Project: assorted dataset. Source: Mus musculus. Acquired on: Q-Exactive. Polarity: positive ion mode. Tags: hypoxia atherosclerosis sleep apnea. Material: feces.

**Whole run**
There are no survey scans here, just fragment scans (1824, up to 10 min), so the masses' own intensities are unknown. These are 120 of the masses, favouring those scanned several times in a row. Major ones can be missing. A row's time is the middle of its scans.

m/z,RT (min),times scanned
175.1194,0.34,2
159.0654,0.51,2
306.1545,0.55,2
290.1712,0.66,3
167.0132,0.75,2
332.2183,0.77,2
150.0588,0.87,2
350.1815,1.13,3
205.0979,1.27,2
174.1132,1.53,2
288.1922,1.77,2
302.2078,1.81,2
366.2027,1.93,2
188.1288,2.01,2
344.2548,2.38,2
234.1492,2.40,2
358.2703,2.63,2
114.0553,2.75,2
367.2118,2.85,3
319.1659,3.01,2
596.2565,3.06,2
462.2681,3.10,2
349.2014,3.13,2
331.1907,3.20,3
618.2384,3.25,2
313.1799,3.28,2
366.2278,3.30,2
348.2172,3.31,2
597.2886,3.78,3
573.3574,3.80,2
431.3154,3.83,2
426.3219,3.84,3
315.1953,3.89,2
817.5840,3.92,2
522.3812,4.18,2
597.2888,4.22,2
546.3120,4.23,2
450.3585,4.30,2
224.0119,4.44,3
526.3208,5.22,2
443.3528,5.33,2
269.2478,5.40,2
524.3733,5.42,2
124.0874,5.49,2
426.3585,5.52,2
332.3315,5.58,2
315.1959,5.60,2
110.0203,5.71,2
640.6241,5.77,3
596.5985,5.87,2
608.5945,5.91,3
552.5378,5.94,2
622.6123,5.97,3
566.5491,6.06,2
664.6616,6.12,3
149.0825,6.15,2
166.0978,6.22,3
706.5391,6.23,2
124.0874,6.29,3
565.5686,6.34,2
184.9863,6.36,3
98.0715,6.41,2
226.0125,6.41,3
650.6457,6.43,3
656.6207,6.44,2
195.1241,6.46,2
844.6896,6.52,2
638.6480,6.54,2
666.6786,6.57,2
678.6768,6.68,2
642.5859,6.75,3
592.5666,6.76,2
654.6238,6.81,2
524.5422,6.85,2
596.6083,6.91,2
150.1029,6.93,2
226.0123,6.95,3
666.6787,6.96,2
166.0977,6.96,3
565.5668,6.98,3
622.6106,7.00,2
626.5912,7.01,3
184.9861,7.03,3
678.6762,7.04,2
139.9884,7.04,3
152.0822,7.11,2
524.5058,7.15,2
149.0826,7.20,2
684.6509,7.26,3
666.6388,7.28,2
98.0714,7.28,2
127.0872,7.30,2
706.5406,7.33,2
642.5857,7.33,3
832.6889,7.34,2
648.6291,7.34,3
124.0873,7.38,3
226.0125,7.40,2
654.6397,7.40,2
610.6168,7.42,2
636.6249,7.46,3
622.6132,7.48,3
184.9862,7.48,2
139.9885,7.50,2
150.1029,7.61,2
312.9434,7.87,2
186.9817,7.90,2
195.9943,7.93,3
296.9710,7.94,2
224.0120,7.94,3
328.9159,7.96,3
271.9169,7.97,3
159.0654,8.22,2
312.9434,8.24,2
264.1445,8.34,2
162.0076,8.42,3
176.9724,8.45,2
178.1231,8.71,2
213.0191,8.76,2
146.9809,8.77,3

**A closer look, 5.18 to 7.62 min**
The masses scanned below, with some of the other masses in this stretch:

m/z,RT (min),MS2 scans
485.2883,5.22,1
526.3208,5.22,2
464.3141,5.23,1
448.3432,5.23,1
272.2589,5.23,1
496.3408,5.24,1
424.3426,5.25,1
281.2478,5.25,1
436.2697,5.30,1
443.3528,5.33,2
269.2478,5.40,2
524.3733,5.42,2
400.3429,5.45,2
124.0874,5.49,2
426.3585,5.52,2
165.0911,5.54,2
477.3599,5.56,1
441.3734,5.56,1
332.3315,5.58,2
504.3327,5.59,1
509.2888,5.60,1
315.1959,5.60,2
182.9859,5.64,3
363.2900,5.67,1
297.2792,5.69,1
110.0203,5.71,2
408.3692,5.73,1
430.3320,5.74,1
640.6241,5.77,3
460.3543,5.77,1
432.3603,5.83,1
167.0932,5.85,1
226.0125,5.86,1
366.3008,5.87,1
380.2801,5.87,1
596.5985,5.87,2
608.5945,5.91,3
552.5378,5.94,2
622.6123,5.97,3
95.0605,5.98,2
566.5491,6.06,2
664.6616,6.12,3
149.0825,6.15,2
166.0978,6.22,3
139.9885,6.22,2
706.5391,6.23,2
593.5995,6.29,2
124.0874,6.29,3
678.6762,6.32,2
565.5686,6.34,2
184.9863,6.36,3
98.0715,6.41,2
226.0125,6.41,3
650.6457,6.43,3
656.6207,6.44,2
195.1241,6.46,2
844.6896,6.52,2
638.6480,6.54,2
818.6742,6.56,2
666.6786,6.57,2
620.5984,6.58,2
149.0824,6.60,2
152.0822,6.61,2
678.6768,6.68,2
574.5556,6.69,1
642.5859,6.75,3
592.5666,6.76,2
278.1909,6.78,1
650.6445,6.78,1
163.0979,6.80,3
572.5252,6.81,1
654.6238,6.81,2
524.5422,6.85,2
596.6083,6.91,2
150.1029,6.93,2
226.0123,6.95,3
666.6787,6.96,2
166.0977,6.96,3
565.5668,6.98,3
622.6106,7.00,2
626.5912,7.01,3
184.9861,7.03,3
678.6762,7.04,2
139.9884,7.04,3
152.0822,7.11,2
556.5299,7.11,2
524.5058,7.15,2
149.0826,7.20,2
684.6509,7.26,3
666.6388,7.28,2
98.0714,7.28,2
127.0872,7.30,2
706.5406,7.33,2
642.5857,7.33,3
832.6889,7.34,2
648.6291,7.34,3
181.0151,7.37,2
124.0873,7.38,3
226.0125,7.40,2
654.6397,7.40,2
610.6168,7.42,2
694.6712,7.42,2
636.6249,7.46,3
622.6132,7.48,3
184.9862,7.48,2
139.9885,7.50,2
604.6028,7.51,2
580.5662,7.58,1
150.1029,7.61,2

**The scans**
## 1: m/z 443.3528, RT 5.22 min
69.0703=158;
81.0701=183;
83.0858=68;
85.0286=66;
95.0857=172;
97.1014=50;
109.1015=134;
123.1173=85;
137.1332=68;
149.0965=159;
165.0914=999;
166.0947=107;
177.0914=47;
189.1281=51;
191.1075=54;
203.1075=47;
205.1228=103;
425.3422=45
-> The ion is C29H47O3+. Estimated probability 1.00. Class: Prenol lipids.
Fragment ions: 425.3422 C29H45O2+ (H2O lost); 205.1228 C13H17O2+; 203.1075 C13H15O2+; 191.1075 C12H15O2+; 189.1281 C13H17O+; 177.0914 C11H13O2+; 165.0914 C10H13O2+; 149.0965 C10H13O+; 137.1332 C10H17+; 123.1173 C9H15+; 109.1015 C8H13+; 97.1014 C7H13+; 95.0857 C7H11+; 85.0286 C4H5O2+; 83.0858 C6H11+; 81.0701 C6H9+; 69.0703 C5H9+

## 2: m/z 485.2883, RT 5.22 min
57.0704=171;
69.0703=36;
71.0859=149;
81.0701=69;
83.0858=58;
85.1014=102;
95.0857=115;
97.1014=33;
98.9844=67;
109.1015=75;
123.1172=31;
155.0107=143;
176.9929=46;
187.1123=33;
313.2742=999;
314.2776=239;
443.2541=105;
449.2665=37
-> Tentative: LPG 16:0 (C22H45O9P, [M+H]+). Compound class: lysophosphatidylglycerol.
Fragment ions: 449.2665 C22H42O7P+ (2 H2O lost); 313.2742 C19H37O3+; 155.0107 C3H8O5P+; 109.1015 C8H13+

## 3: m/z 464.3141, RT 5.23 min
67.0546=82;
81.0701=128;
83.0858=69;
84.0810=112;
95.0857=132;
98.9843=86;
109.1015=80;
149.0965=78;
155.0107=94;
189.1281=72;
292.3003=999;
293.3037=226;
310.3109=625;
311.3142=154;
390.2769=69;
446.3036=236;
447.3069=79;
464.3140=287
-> Ion C23H47NO6P+, likely [M+H]+ of C23H46NO6P; structure open. Estimated probability 0.96. Class: Glycerophospholipids.
Possible structures for C23H46NO6P [M+H]+ (probability): 0.13 CCCCCC=CCC=CCCCCCCCCNCCOP(=O)(O)OCC(O)CO (in silico); 0.87 other
Fragment ions: 464.3140 C23H47NO6P+ precursor; 446.3036 C23H45NO5P+ (H2O lost); 390.2769 C20H41NO4P+ (C3H6O2 lost); 310.3109 C20H40NO+; 292.3003 C20H38N+; 189.1281 C13H17O+; 155.0107 C3H8O5P+; 149.0965 C10H13O+; 109.1015 C8H13+; 98.9843 H4O4P+; 95.0857 C7H11+; 84.0810 C5H10N+; 83.0858 C6H11+; 81.0701 C6H9+; 67.0546 C5H7+

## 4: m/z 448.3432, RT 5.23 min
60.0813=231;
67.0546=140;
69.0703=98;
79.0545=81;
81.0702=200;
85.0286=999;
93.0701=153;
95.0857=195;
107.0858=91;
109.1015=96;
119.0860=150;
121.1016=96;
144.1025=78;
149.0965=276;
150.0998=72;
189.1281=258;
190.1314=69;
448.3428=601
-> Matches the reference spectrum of CAR 20:4: C27H45NO4, ion [M+H]+. (acylcarnitine).
Fragment ions: 448.3428 C27H46NO4+ precursor; 149.0965 C10H13O+; 144.1025 C7H14NO2+; 121.1016 C9H13+; 119.0860 C9H11+; 109.1015 C8H13+; 107.0858 C8H11+; 95.0857 C7H11+; 93.0701 C7H9+; 85.0286 C4H5O2+; 81.0702 C6H9+; 79.0545 C6H7+; 69.0703 C5H9+; 67.0546 C5H7+; 60.0813 C3H10N+

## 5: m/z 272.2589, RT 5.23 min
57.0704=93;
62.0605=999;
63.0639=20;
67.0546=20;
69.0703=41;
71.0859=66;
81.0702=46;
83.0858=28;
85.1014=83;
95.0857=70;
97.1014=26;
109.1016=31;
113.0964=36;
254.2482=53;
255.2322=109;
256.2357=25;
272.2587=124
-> NAE 14:0, C16H33NO2, [M+H]+; N-acylethanolamine by its class-specific fragments.
Fragment ions: 272.2587 C16H34NO2+ precursor; 255.2322 C16H31O2+ (NH3 lost); 254.2482 C16H32NO+ (H2O lost); 95.0857 C7H11+; 85.1014 C6H13+; 81.0702 C6H9+; 71.0859 C5H11+; 69.0703 C5H9+; 62.0605 C2H8NO+; 57.0704 C4H9+

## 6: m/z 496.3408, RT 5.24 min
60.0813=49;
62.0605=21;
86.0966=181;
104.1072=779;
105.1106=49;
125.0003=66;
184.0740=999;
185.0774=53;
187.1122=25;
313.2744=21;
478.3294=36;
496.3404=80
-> Fragments are those of a lysophosphatidylcholine. Mass fits LPC 16:0, C24H50NO7P, as [M+H]+.
Fragment ions: 496.3404 C24H51NO7P+ precursor; 184.0740 C5H15NO4P+; 125.0003 C2H6O4P+; 104.1072 C5H14NO+; 86.0966 C5H12N+; 60.0813 C3H10N+

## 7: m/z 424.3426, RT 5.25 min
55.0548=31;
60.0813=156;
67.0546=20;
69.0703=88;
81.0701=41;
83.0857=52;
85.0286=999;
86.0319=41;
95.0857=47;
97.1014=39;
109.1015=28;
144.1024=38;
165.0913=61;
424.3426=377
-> The ion is C25H46NO4+. Estimated probability 1.00. Class: Fatty Acyls.
Fragment ions: 424.3426 C25H46NO4+ precursor; 165.0913 C10H13O2+; 95.0857 C7H11+; 85.0286 C4H5O2+; 83.0857 C6H11+; 81.0701 C6H9+; 69.0703 C5H9+; 60.0813 C3H10N+

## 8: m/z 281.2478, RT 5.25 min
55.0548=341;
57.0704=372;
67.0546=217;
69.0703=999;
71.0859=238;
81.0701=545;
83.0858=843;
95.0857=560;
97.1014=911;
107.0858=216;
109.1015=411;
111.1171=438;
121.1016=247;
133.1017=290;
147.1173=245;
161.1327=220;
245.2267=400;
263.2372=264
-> The ion is C18H33O2+. Estimated probability 1.00. Class: Fatty Acyls.
Fragment ions: 263.2372 C18H31O+ (H2O lost); 245.2267 C18H29+ (2 H2O lost); 147.1173 C11H15+; 133.1017 C10H13+; 121.1016 C9H13+; 111.1171 C8H15+; 109.1015 C8H13+; 107.0858 C8H11+; 97.1014 C7H13+; 95.0857 C7H11+; 83.0858 C6H11+; 81.0701 C6H9+; 71.0859 C5H11+; 69.0703 C5H9+; 67.0546 C5H7+; 57.0704 C4H9+; 55.0548 C4H7+

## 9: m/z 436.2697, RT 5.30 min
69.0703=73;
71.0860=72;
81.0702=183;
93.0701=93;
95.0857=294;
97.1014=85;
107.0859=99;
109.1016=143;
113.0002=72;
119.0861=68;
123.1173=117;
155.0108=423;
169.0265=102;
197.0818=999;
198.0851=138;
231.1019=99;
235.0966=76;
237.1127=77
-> Ion C24H38NO6+, likely [M+NH4]+ of C24H34O6; structure open. Estimated probability 0.75.
Fragment ions: 237.1127 C13H17O4+; 235.0966 C13H15O4+; 231.1019 C14H15O3+; 197.0818 C10H13O4+; 123.1173 C9H15+; 119.0861 C9H11+; 109.1016 C8H13+; 107.0859 C8H11+; 97.1014 C7H13+; 95.0857 C7H11+; 93.0701 C7H9+; 81.0702 C6H9+; 71.0860 C5H11+; 69.0703 C5H9+

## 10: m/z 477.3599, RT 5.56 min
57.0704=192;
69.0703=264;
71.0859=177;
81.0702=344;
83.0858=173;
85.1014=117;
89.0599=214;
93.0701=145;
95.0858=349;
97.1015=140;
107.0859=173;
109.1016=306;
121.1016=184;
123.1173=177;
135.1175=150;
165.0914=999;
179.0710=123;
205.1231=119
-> Ion C29H49O5+, likely [M+H]+ of C29H48O5; structure open. Estimated probability 0.85. Class: Prenol lipids.
Possible structures for C29H48O5 [M+H]+ (probability): 0.20 CC1=C(C)C(=O)C(CCC(C)(O)CCCC(C)CCCC(C)CCCC(C)C(=O)O)=C(C)C1=O; 0.80 other
Fragment ions: 205.1231 C13H17O2+; 179.0710 C10H11O3+; 165.0914 C10H13O2+; 135.1175 C10H15+; 123.1173 C9H15+; 121.1016 C9H13+; 109.1016 C8H13+; 107.0859 C8H11+; 97.1015 C7H13+; 95.0858 C7H11+; 93.0701 C7H9+; 85.1014 C6H13+; 83.0858 C6H11+; 81.0702 C6H9+; 71.0859 C5H11+; 69.0703 C5H9+; 57.0704 C4H9+

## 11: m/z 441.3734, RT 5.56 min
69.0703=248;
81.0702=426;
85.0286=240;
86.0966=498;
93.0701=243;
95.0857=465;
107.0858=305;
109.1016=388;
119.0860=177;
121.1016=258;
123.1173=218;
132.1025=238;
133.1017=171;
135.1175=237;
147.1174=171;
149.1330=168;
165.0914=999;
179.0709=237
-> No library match. No confident formula. Small ions: 149.1330 C11H17+, 147.1174 C11H15+, 135.1175 C10H15+, 133.1017 C10H13+, 132.1025 C6H14NO2+, 123.1173 C9H15+, 121.1016 C9H13+, 119.0860 C9H11+, 109.1016 C8H13+, 107.0858 C8H11+, 95.0857 C7H11+, 93.0701 C7H9+, 86.0966 C5H12N+, 85.0286 C4H5O2+, 81.0702 C6H9+, 69.0703 C5H9+. Possible markers: 86.0966 (leucine or isoleucine immonium).

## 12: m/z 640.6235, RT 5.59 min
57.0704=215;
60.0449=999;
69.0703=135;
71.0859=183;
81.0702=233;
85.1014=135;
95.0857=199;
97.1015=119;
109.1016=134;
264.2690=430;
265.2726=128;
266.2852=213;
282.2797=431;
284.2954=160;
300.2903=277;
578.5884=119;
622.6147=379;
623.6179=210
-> Tentatively the lipid Cer 40:0;O3 (C40H81NO4, [M+H]+). Estimated probability 0.51.
Fragment ions: 622.6147 C40H80NO3+ (H2O lost); 578.5884 C38H76NO2+ (C2H6O2 lost); 300.2903 C18H38NO2+; 284.2954 C18H38NO+; 282.2797 C18H36NO+; 266.2852 C18H36N+; 264.2690 C18H34N+; 109.1016 C8H13+; 97.1015 C7H13+; 95.0857 C7H11+; 85.1014 C6H13+; 81.0702 C6H9+; 71.0859 C5H11+; 69.0703 C5H9+; 60.0449 C2H6NO+; 57.0704 C4H9+

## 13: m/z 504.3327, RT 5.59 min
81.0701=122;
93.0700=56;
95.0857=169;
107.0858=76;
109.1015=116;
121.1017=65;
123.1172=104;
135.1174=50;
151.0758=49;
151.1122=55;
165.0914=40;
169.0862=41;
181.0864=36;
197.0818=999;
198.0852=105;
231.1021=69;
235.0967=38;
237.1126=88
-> Ion C29H46NO6+, likely [M+NH4]+ of C29H42O6; structure open. Estimated probability 0.89.
Fragment ions: 237.1126 C13H17O4+; 231.1021 C14H15O3+; 197.0818 C10H13O4+; 169.0862 C9H13O3+; 165.0914 C10H13O2+; 151.1122 C10H15O+; 151.0758 C9H11O2+; 135.1174 C10H15+; 123.1172 C9H15+; 121.1017 C9H13+; 109.1015 C8H13+; 107.0858 C8H11+; 95.0857 C7H11+; 93.0700 C7H9+; 81.0701 C6H9+

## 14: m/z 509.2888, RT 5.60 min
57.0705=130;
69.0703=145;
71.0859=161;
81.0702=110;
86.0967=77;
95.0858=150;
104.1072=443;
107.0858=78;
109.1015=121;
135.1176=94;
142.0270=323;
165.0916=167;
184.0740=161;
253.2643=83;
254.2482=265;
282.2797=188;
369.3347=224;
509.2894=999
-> Appears at about the same time as scan 13, and together they fit one molecule, C29H42O6, as [M+NH4]+ there and [M+Na]+ here. Without that clue: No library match. No confident formula. Small ions: 135.1176 C10H15+, 109.1015 C8H13+, 107.0858 C8H11+, 104.1072 C5H14NO+, 95.0858 C7H11+, 86.0967 C5H12N+, 81.0702 C6H9+, 71.0859 C5H11+, 69.0703 C5H9+, 57.0705 C4H9+. Possible markers: 104.1072 (choline).

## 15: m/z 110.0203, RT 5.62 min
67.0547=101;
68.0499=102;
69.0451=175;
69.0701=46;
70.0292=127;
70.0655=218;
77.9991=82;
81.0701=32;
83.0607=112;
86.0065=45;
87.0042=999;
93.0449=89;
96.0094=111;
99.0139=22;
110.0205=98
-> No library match. No confident formula. Small ions: 70.0292 C3H4NO+.

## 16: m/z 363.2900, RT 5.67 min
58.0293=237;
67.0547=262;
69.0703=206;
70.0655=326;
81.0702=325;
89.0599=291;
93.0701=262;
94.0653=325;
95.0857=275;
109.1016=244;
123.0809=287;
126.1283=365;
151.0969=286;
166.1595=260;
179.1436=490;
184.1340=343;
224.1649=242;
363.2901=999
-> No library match. No confident formula. Small ions: 126.1283 C8H16N+, 123.0809 C8H11O+, 109.1016 C8H13+, 95.0857 C7H11+, 94.0653 C6H8N+, 93.0701 C7H9+, 89.0599 C4H9O2+, 81.0702 C6H9+, 70.0655 C4H8N+, 69.0703 C5H9+, 67.0547 C5H7+, 58.0293 C2H4NO+. Possible markers: 89.0599 (polyethylene glycol unit), 70.0655 (proline immonium).

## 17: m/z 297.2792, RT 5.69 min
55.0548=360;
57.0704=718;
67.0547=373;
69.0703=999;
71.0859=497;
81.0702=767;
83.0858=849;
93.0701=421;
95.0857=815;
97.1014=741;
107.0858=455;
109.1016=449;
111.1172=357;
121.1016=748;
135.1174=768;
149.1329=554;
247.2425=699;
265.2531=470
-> Tentatively the lipid FA 18:1 methyl ester (C19H36O2, [M+H]+). Estimated probability 0.65.
Fragment ions: 265.2531 C18H33O+ (CH4O lost); 247.2425 C18H31+; 149.1329 C11H17+; 135.1174 C10H15+; 121.1016 C9H13+; 111.1172 C8H15+; 109.1016 C8H13+; 107.0858 C8H11+; 97.1014 C7H13+; 95.0857 C7H11+; 93.0701 C7H9+; 83.0858 C6H11+; 81.0702 C6H9+; 71.0859 C5H11+; 69.0703 C5H9+; 67.0547 C5H7+; 57.0704 C4H9+; 55.0548 C4H7+

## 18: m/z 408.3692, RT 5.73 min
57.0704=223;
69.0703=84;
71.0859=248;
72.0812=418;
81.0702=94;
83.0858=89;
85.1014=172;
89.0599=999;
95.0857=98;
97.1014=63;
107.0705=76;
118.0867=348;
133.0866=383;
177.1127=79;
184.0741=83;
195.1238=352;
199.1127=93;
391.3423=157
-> Best ion formula, uncertain: C22H50NO5+. Estimated probability 0.60.
Fragment ions: 391.3423 C22H47O5+ (NH3 lost); 195.1238 C8H19O5+; 107.0705 C4H11O3+; 97.1014 C7H13+; 95.0857 C7H11+; 85.1014 C6H13+; 83.0858 C6H11+; 81.0702 C6H9+; 71.0859 C5H11+; 69.0703 C5H9+; 57.0704 C4H9+

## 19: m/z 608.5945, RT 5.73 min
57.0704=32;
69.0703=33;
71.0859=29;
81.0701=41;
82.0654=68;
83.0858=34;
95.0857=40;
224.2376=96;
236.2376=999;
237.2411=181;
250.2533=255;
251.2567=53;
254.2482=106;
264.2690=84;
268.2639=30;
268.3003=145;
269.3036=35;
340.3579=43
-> Ion C39H78NO3+, likely [M+H]+ of C39H77NO3; structure open. Estimated probability 0.93. Class: Sphingolipids.
Fragment ions: 340.3579 C22H46NO+; 268.3003 C18H38N+; 264.2690 C18H34N+; 254.2482 C16H32NO+; 250.2533 C17H32N+; 236.2376 C16H30N+; 224.2376 C15H30N+; 95.0857 C7H11+; 82.0654 C5H8N+; 81.0701 C6H9+

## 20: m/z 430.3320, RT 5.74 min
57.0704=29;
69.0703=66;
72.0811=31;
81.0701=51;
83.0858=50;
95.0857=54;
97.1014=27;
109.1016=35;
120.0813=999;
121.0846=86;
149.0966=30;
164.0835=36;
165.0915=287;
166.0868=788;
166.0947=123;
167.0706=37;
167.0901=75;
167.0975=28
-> Tentatively the lipid FA 18:1 amide of phenylalanine (C27H43NO3, [M+H]+). Estimated probability 0.51.
Fragment ions: 166.0868 C9H12NO2+; 165.0915 C10H13O2+; 120.0813 C8H10N+; 95.0857 C7H11+; 83.0858 C6H11+; 81.0701 C6H9+; 69.0703 C5H9+

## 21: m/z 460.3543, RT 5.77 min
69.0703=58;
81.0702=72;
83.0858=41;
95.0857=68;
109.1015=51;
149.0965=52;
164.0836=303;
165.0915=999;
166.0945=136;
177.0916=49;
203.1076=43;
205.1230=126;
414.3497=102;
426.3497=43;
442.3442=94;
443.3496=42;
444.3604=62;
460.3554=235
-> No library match. Tentative formulas, best first: C27H46N3O3+, score 0.85; C25H51NO4P+, score 0.15. Top candidate: [M+H]+ of C27H45N3O3. Under C27H46N3O3+: assigned ions: 442.3442 C27H44N3O2+, 414.3497 C26H44N3O+, 205.1230 C13H17O2+, 203.1076 C13H15O2+, 177.0916 C11H13O2+, 165.0915 C10H13O2+, 149.0965 C10H13O+, 109.1015 C8H13+, 95.0857 C7H11+, 83.0858 C6H11+, 81.0702 C6H9+, 69.0703 C5H9+. Neutral losses: CH2O2 to 414.3497.

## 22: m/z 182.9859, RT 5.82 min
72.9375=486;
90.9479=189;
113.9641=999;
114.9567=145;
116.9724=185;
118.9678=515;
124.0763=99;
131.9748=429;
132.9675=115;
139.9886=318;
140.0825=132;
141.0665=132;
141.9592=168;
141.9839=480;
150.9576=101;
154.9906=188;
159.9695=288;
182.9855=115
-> Reads as inorganic or metal-containing ion. Estimated probability 0.80.

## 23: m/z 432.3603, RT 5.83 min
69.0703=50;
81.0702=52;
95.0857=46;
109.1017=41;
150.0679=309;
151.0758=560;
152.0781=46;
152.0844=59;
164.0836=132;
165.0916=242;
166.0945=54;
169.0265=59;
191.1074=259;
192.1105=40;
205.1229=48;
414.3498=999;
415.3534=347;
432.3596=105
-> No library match. No confident formula. Neutral losses: H2O to 414.3498. Small ions: 81.0702 C6H9+, 69.0703 C5H9+.

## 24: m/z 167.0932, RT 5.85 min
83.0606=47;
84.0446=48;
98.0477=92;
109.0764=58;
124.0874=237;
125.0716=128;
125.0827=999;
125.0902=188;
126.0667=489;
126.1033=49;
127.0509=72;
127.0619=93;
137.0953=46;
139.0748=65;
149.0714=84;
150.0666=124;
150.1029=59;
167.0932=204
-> The ion is C7H11N4O+. Estimated probability 0.96.
Fragment ions: 167.0932 C7H11N4O+ precursor; 150.0666 C7H8N3O+ (NH3 lost); 127.0619 C4H7N4O+ (C3H4 lost); 126.0667 C5H8N3O+ (C2H3N lost); 125.0827 C5H9N4+ (C2H2O lost); 125.0716 C6H9N2O+ (CH2N2 lost); 124.0874 C6H10N3+ (HNCO lost); 109.0764 C6H9N2+ (CH2N2O lost); 84.0446 C4H6NO+ (C3H5N3 lost); 83.0606 C4H7N2+ (C3H4N2O lost)

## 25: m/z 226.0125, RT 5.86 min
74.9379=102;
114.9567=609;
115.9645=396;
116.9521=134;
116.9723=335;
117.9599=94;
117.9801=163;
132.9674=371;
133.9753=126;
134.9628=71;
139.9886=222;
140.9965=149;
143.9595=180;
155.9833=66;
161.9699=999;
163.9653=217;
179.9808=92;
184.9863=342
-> Reads as inorganic or metal-containing ion. Estimated probability 0.80.

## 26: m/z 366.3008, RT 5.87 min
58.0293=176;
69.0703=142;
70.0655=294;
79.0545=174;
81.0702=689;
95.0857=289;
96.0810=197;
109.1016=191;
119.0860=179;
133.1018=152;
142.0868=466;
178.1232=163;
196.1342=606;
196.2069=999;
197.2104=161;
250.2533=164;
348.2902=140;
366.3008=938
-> The ion is C22H40NO3+. Estimated probability 0.99.
Fragment ions: 366.3008 C22H40NO3+ precursor; 348.2902 C22H38NO2+ (H2O lost); 250.2533 C17H32N+; 196.2069 C13H26N+; 196.1342 C11H18NO2+; 178.1232 C11H16NO+; 142.0868 C7H12NO2+; 133.1018 C10H13+; 119.0860 C9H11+; 109.1016 C8H13+; 96.0810 C6H10N+; 95.0857 C7H11+; 81.0702 C6H9+; 79.0545 C6H7+; 70.0655 C4H8N+; 69.0703 C5H9+; 58.0293 C2H4NO+

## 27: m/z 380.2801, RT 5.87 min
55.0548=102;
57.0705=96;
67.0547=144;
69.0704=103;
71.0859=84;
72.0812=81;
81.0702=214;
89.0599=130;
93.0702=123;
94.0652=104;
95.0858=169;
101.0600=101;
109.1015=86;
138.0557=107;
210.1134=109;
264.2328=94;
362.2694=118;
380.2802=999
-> The ion is C22H38NO4+. Estimated probability 0.97.
Fragment ions: 380.2802 C22H38NO4+ precursor; 362.2694 C22H36NO3+ (H2O lost); 264.2328 C17H30NO+; 210.1134 C11H16NO3+; 138.0557 C7H8NO2+; 109.1015 C8H13+; 101.0600 C5H9O2+; 95.0858 C7H11+; 94.0652 C6H8N+; 93.0702 C7H9+; 81.0702 C6H9+; 72.0812 C4H10N+; 71.0859 C5H11+; 69.0704 C5H9+; 67.0547 C5H7+; 57.0705 C4H9+; 55.0548 C4H7+

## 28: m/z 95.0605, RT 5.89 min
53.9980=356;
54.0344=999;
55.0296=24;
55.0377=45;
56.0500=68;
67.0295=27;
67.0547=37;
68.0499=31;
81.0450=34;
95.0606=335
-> The ion is C5H7N2+. Estimated probability 1.00.
Fragment ions: 95.0606 C5H7N2+ precursor; 56.0500 C3H6N+ (C2HN lost); 54.0344 C3H4N+ (C2H3N lost)

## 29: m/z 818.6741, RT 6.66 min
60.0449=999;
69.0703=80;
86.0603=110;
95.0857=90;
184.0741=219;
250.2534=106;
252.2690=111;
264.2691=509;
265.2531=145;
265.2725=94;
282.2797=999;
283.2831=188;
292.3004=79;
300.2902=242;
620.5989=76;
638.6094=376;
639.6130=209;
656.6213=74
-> Ion C46H92NO10+, likely [M+H]+ of C46H91NO10; structure open. Estimated probability 0.99. Class: Sphingolipids.
Fragment ions: 656.6213 C40H82NO5+; 638.6094 C40H80NO4+; 620.5989 C40H78NO3+; 300.2902 C18H38NO2+; 292.3004 C20H38N+; 282.2797 C18H36NO+; 265.2531 C18H33O+; 264.2691 C18H34N+; 252.2690 C17H34N+; 250.2534 C17H32N+; 95.0857 C7H11+; 86.0603 C4H8NO+; 69.0703 C5H9+; 60.0449 C2H6NO+

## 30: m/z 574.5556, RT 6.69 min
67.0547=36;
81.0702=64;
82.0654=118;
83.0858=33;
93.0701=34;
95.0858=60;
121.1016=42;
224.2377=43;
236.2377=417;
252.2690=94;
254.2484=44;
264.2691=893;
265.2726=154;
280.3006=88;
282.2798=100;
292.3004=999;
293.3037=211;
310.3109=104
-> Cer 38:2;O2, C38H73NO3, [M+H-H2O]+; ceramide by its class-specific fragments.
Fragment ions: 310.3109 C20H40NO+; 292.3004 C20H38N+; 282.2798 C18H36NO+; 280.3006 C19H38N+; 264.2691 C18H34N+; 254.2484 C16H32NO+; 252.2690 C17H34N+; 236.2377 C16H30N+; 224.2377 C15H30N+; 121.1016 C9H13+; 95.0858 C7H11+; 82.0654 C5H8N+; 81.0702 C6H9+

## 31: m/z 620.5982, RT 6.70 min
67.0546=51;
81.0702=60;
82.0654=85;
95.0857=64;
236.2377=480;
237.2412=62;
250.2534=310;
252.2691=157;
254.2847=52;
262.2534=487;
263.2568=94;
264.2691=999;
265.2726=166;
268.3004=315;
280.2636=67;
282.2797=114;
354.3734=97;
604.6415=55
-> [M+H]+ of Cer 40:2;O2, C40H77NO3 (rule-based lipid annotation). Sum composition; the individual chains are not resolved.
Fragment ions: 354.3734 C23H48NO+; 282.2797 C18H36NO+; 280.2636 C18H34NO+; 268.3004 C18H38N+; 264.2691 C18H34N+; 262.2534 C18H32N+; 254.2847 C17H36N+; 252.2691 C17H34N+; 250.2534 C17H32N+; 236.2377 C16H30N+; 95.0857 C7H11+; 82.0654 C5H8N+; 81.0702 C6H9+; 67.0546 C5H7+

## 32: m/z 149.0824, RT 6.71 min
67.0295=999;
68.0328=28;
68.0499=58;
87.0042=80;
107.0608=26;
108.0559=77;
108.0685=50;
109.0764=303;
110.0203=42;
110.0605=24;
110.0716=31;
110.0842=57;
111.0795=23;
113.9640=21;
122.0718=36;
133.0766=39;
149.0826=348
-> The ion is C7H9N4+. Estimated probability 0.99.
Possible structures for C7H8N4 [M+H]+ (probability): 0.07 (2,6-dimethylpyrimidin-4-yl)cyanamide, Cc1cc(NC#N)nc(C)n1; 0.03 5,7-dimethyl-[1,2,4]triazolo[1,5-a]pyrimidine, Cc1cc(C)n2ncnc2n1; 0.90 other
Fragment ions: 149.0826 C7H9N4+ precursor; 109.0764 C6H9N2+ (CN2 lost); 108.0559 C5H6N3+ (C2H3N lost); 68.0499 C4H6N+ (C3H3N3 lost); 67.0295 C3H3N2+ (C4H6N2 lost)

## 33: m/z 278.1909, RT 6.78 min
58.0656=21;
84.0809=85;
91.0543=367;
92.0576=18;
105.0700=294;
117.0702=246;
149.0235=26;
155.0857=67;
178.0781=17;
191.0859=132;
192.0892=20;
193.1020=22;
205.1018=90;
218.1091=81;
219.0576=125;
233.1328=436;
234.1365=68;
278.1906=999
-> The ion is C20H24N+. Estimated probability 1.00. Class: Dibenzocycloheptenes.
Fragment ions: 278.1906 C20H24N+ precursor; 233.1328 C18H17+ (C2H7N lost); 218.1091 C17H14+•; 205.1018 C16H13+ (C4H11N lost); 193.1020 C15H13+ (C5H11N lost); 191.0859 C15H11+ (C5H13N lost); 155.0857 C12H11+; 117.0702 C9H9+; 105.0700 C8H9+; 91.0543 C7H7+; 84.0809 C5H10N+; 58.0656 C3H8N+

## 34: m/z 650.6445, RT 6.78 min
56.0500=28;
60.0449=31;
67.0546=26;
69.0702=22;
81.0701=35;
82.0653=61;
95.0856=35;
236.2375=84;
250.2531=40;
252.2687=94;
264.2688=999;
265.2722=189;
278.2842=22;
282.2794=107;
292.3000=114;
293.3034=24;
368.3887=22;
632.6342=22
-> [M+H]+ of Cer 18:1;O2/24:0, C42H83NO3 (rule-based lipid annotation).
Fragment ions: 292.3000 C20H38N+; 282.2794 C18H36NO+; 264.2688 C18H34N+; 252.2687 C17H34N+; 236.2375 C16H30N+; 82.0653 C5H8N+

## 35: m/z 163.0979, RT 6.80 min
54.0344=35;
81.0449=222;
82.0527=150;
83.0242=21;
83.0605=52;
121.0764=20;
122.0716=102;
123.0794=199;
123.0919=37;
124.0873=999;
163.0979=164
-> The ion is C8H11N4+. Estimated probability 0.94.
Fragment ions: 163.0979 C8H11N4+ precursor; 124.0873 C6H10N3+ (C2HN lost); 123.0794 C6H9N3+•; 122.0716 C6H8N3+ (C2H3N lost); 83.0605 C4H7N2+ (C4H4N2 lost); 81.0449 C4H5N2+ (C4H6N2 lost)

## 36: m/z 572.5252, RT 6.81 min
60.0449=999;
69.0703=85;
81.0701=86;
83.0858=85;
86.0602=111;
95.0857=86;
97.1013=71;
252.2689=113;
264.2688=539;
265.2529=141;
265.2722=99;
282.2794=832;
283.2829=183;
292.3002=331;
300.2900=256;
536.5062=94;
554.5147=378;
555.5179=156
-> The ion is C34H70NO5+. Estimated probability 1.00. Class: Sphingolipids.
Fragment ions: 554.5147 C34H68NO4+ (H2O lost); 536.5062 C34H66NO3+ (2 H2O lost); 300.2900 C18H38NO2+; 292.3002 C20H38N+; 282.2794 C18H36NO+; 265.2529 C18H33O+; 264.2688 C18H34N+; 252.2689 C17H34N+; 97.1013 C7H13+; 95.0857 C7H11+; 86.0602 C4H8NO+; 83.0858 C6H11+; 81.0701 C6H9+; 69.0703 C5H9+; 60.0449 C2H6NO+

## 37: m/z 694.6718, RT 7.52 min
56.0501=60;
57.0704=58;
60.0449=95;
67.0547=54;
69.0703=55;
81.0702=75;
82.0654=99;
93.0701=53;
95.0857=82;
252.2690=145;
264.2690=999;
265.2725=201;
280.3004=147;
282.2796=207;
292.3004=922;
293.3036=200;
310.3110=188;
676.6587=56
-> Ion C44H88NO4+, likely [M+H]+ of C44H87NO4; structure open. Estimated probability 0.93. Class: Sphingolipids.
Fragment ions: 310.3110 C20H40NO+; 292.3004 C20H38N+; 282.2796 C18H36NO+; 280.3004 C19H38N+; 264.2690 C18H34N+; 252.2690 C17H34N+; 95.0857 C7H11+; 93.0701 C7H9+; 82.0654 C5H8N+; 81.0702 C6H9+; 69.0703 C5H9+; 67.0547 C5H7+; 60.0449 C2H6NO+; 57.0704 C4H9+; 56.0501 C3H6N+

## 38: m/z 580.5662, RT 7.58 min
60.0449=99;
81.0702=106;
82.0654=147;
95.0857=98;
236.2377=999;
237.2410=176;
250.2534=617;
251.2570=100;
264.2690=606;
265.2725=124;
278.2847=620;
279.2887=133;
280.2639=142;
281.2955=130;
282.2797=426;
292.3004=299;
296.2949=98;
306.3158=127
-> Lipid: Cer 37:1;O2 (C37H73NO3, [M+H]+). Only the total of carbons and double bonds is known.
Fragment ions: 306.3158 C21H40N+; 296.2949 C19H38NO+; 292.3004 C20H38N+; 282.2797 C18H36NO+; 280.2639 C18H34NO+; 278.2847 C19H36N+; 264.2690 C18H34N+; 250.2534 C17H32N+; 236.2377 C16H30N+; 95.0857 C7H11+; 82.0654 C5H8N+; 81.0702 C6H9+; 60.0449 C2H6NO+

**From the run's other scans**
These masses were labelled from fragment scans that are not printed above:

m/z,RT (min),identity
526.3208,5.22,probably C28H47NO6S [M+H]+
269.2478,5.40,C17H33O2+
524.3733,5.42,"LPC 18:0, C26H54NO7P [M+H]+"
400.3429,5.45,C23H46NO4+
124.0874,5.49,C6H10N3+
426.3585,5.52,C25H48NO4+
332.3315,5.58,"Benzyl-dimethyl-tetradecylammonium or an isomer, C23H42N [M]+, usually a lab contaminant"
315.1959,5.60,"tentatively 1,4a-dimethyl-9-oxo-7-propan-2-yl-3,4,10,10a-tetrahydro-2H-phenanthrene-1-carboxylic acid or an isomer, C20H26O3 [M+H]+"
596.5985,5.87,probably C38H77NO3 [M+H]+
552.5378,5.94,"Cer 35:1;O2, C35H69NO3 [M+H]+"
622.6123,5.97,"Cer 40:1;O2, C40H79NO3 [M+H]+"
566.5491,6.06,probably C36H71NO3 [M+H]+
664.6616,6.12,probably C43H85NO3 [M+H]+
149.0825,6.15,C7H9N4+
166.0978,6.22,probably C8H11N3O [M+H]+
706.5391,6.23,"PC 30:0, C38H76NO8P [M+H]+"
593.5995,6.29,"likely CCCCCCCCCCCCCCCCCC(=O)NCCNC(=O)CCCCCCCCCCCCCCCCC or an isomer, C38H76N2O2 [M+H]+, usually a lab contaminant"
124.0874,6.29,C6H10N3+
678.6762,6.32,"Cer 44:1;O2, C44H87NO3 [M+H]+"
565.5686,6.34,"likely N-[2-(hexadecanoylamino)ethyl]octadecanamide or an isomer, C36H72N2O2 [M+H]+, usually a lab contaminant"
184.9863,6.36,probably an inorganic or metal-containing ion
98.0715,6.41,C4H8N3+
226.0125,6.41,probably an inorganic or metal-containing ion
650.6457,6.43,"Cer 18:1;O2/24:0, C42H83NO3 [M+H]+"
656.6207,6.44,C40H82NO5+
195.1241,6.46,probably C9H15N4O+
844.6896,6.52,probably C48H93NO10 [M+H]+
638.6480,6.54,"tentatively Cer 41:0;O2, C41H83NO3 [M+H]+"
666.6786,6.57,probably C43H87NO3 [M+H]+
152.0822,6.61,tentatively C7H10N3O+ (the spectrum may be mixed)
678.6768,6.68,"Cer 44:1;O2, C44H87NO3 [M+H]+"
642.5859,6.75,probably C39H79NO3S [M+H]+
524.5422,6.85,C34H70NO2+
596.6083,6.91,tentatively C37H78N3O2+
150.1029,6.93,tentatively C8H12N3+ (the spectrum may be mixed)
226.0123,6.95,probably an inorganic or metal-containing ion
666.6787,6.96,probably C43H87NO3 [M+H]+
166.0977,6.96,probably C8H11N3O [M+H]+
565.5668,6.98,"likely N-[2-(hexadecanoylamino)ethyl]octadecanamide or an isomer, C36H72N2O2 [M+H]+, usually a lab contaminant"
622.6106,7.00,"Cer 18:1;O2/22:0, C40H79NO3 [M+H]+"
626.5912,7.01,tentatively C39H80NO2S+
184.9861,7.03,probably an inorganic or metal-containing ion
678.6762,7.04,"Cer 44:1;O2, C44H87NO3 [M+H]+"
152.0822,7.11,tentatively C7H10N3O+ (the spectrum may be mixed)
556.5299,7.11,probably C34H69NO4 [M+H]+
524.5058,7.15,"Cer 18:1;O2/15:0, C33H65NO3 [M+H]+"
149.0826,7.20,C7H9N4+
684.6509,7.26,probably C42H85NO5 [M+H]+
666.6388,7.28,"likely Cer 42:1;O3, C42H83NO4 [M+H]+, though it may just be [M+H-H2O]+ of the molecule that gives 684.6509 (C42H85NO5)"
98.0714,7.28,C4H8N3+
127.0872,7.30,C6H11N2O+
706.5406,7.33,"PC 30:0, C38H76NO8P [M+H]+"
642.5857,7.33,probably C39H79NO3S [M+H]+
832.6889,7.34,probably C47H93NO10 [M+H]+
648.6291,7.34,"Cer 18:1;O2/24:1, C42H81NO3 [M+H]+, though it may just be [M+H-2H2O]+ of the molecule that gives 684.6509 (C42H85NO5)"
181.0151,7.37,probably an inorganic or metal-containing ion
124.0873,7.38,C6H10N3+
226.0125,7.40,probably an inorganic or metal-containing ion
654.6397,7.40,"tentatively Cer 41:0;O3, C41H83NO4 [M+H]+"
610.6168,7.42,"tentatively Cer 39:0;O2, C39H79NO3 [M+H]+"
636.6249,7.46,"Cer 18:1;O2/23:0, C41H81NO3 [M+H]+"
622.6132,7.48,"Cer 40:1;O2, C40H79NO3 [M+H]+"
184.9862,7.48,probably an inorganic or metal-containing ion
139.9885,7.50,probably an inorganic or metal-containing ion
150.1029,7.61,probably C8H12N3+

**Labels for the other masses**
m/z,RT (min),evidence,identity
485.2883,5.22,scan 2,"tentatively LPG 16:0 or an isomer, C22H45O9P [M+H]+"
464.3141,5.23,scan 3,probably C23H46NO6P [M+H]+
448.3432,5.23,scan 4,"putatively CAR 20:4, C27H45NO4 [M+H]+"
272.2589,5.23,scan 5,"NAE 14:0, C16H33NO2 [M+H]+"
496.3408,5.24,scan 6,"LPC 16:0, C24H50NO7P [M+H]+"
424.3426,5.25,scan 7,C25H46NO4+
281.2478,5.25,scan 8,C18H33O2+
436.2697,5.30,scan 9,probably C24H34O6 [M+NH4]+
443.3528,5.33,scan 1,C29H47O3+
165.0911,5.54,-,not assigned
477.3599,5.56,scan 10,probably C29H48O5 [M+H]+
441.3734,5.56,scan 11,not assigned
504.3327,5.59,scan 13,probably C29H42O6 [M+NH4]+
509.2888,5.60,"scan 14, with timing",probably [M+Na]+ of the molecule that gives 504.3327 (C29H42O6)
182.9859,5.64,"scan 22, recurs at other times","probably an inorganic or metal-containing ion (perhaps background, or a peak's tail)"
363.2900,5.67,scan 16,not assigned
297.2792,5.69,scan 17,"tentatively FA 18:1 methyl ester, C19H36O2 [M+H]+"
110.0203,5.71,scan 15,not assigned
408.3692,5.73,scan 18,tentatively C22H50NO5+
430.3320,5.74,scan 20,"tentatively FA 18:1 amide of phenylalanine, C27H43NO3 [M+H]+"
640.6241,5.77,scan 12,"tentatively Cer 40:0;O3, C40H81NO4 [M+H]+"
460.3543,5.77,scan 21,not assigned
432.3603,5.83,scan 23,not assigned
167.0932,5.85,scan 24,C7H11N4O+
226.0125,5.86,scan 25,probably an inorganic or metal-containing ion
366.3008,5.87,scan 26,C22H40NO3+
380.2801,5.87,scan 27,C22H38NO4+
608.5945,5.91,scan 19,probably C39H77NO3 [M+H]+
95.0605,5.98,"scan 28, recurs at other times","C5H7N2+ (perhaps background, or a peak's tail)"
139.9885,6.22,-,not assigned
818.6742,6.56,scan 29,probably C46H91NO10 [M+H]+
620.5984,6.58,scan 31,"Cer 40:2;O2, C40H77NO3 [M+H]+"
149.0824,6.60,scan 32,C7H9N4+
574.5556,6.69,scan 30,"Cer 38:2;O2, C38H73NO3 [M+H-H2O]+"
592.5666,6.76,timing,probably [M+H]+ of the molecule that gives 574.5556 (Cer 38:2;O2)
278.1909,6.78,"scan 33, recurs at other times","C20H24N+ (perhaps background, or a peak's tail)"
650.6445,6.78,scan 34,"Cer 18:1;O2/24:0, C42H83NO3 [M+H]+"
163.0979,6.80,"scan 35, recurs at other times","C8H11N4+ (perhaps background, or a peak's tail)"
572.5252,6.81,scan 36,C34H70NO5+
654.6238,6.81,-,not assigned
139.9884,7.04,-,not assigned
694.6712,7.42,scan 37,probably C44H87NO4 [M+H]+
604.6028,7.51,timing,probably [M+H-H2O]+ of the molecule that gives 622.6132 (Cer 40:1;O2)
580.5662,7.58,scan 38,"Cer 37:1;O2, C37H73NO3 [M+H]+"

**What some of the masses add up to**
- At 5.59 min, 2 masses probably come from one molecule, C29H42O6: 504.3327 [M+NH4]+ and 509.2888 [M+Na]+.
- At 6.69 min, 2 masses probably come from one molecule, Cer 38:2;O2 (C38H73NO3): 574.5556 [M+H-H2O]+ and 592.5666 [M+H]+.
- At 7.48 min, 2 masses probably come from one molecule, Cer 40:1;O2 (C40H79NO3): 622.6132 [M+H]+ and 604.6028 [M+H-H2O]+.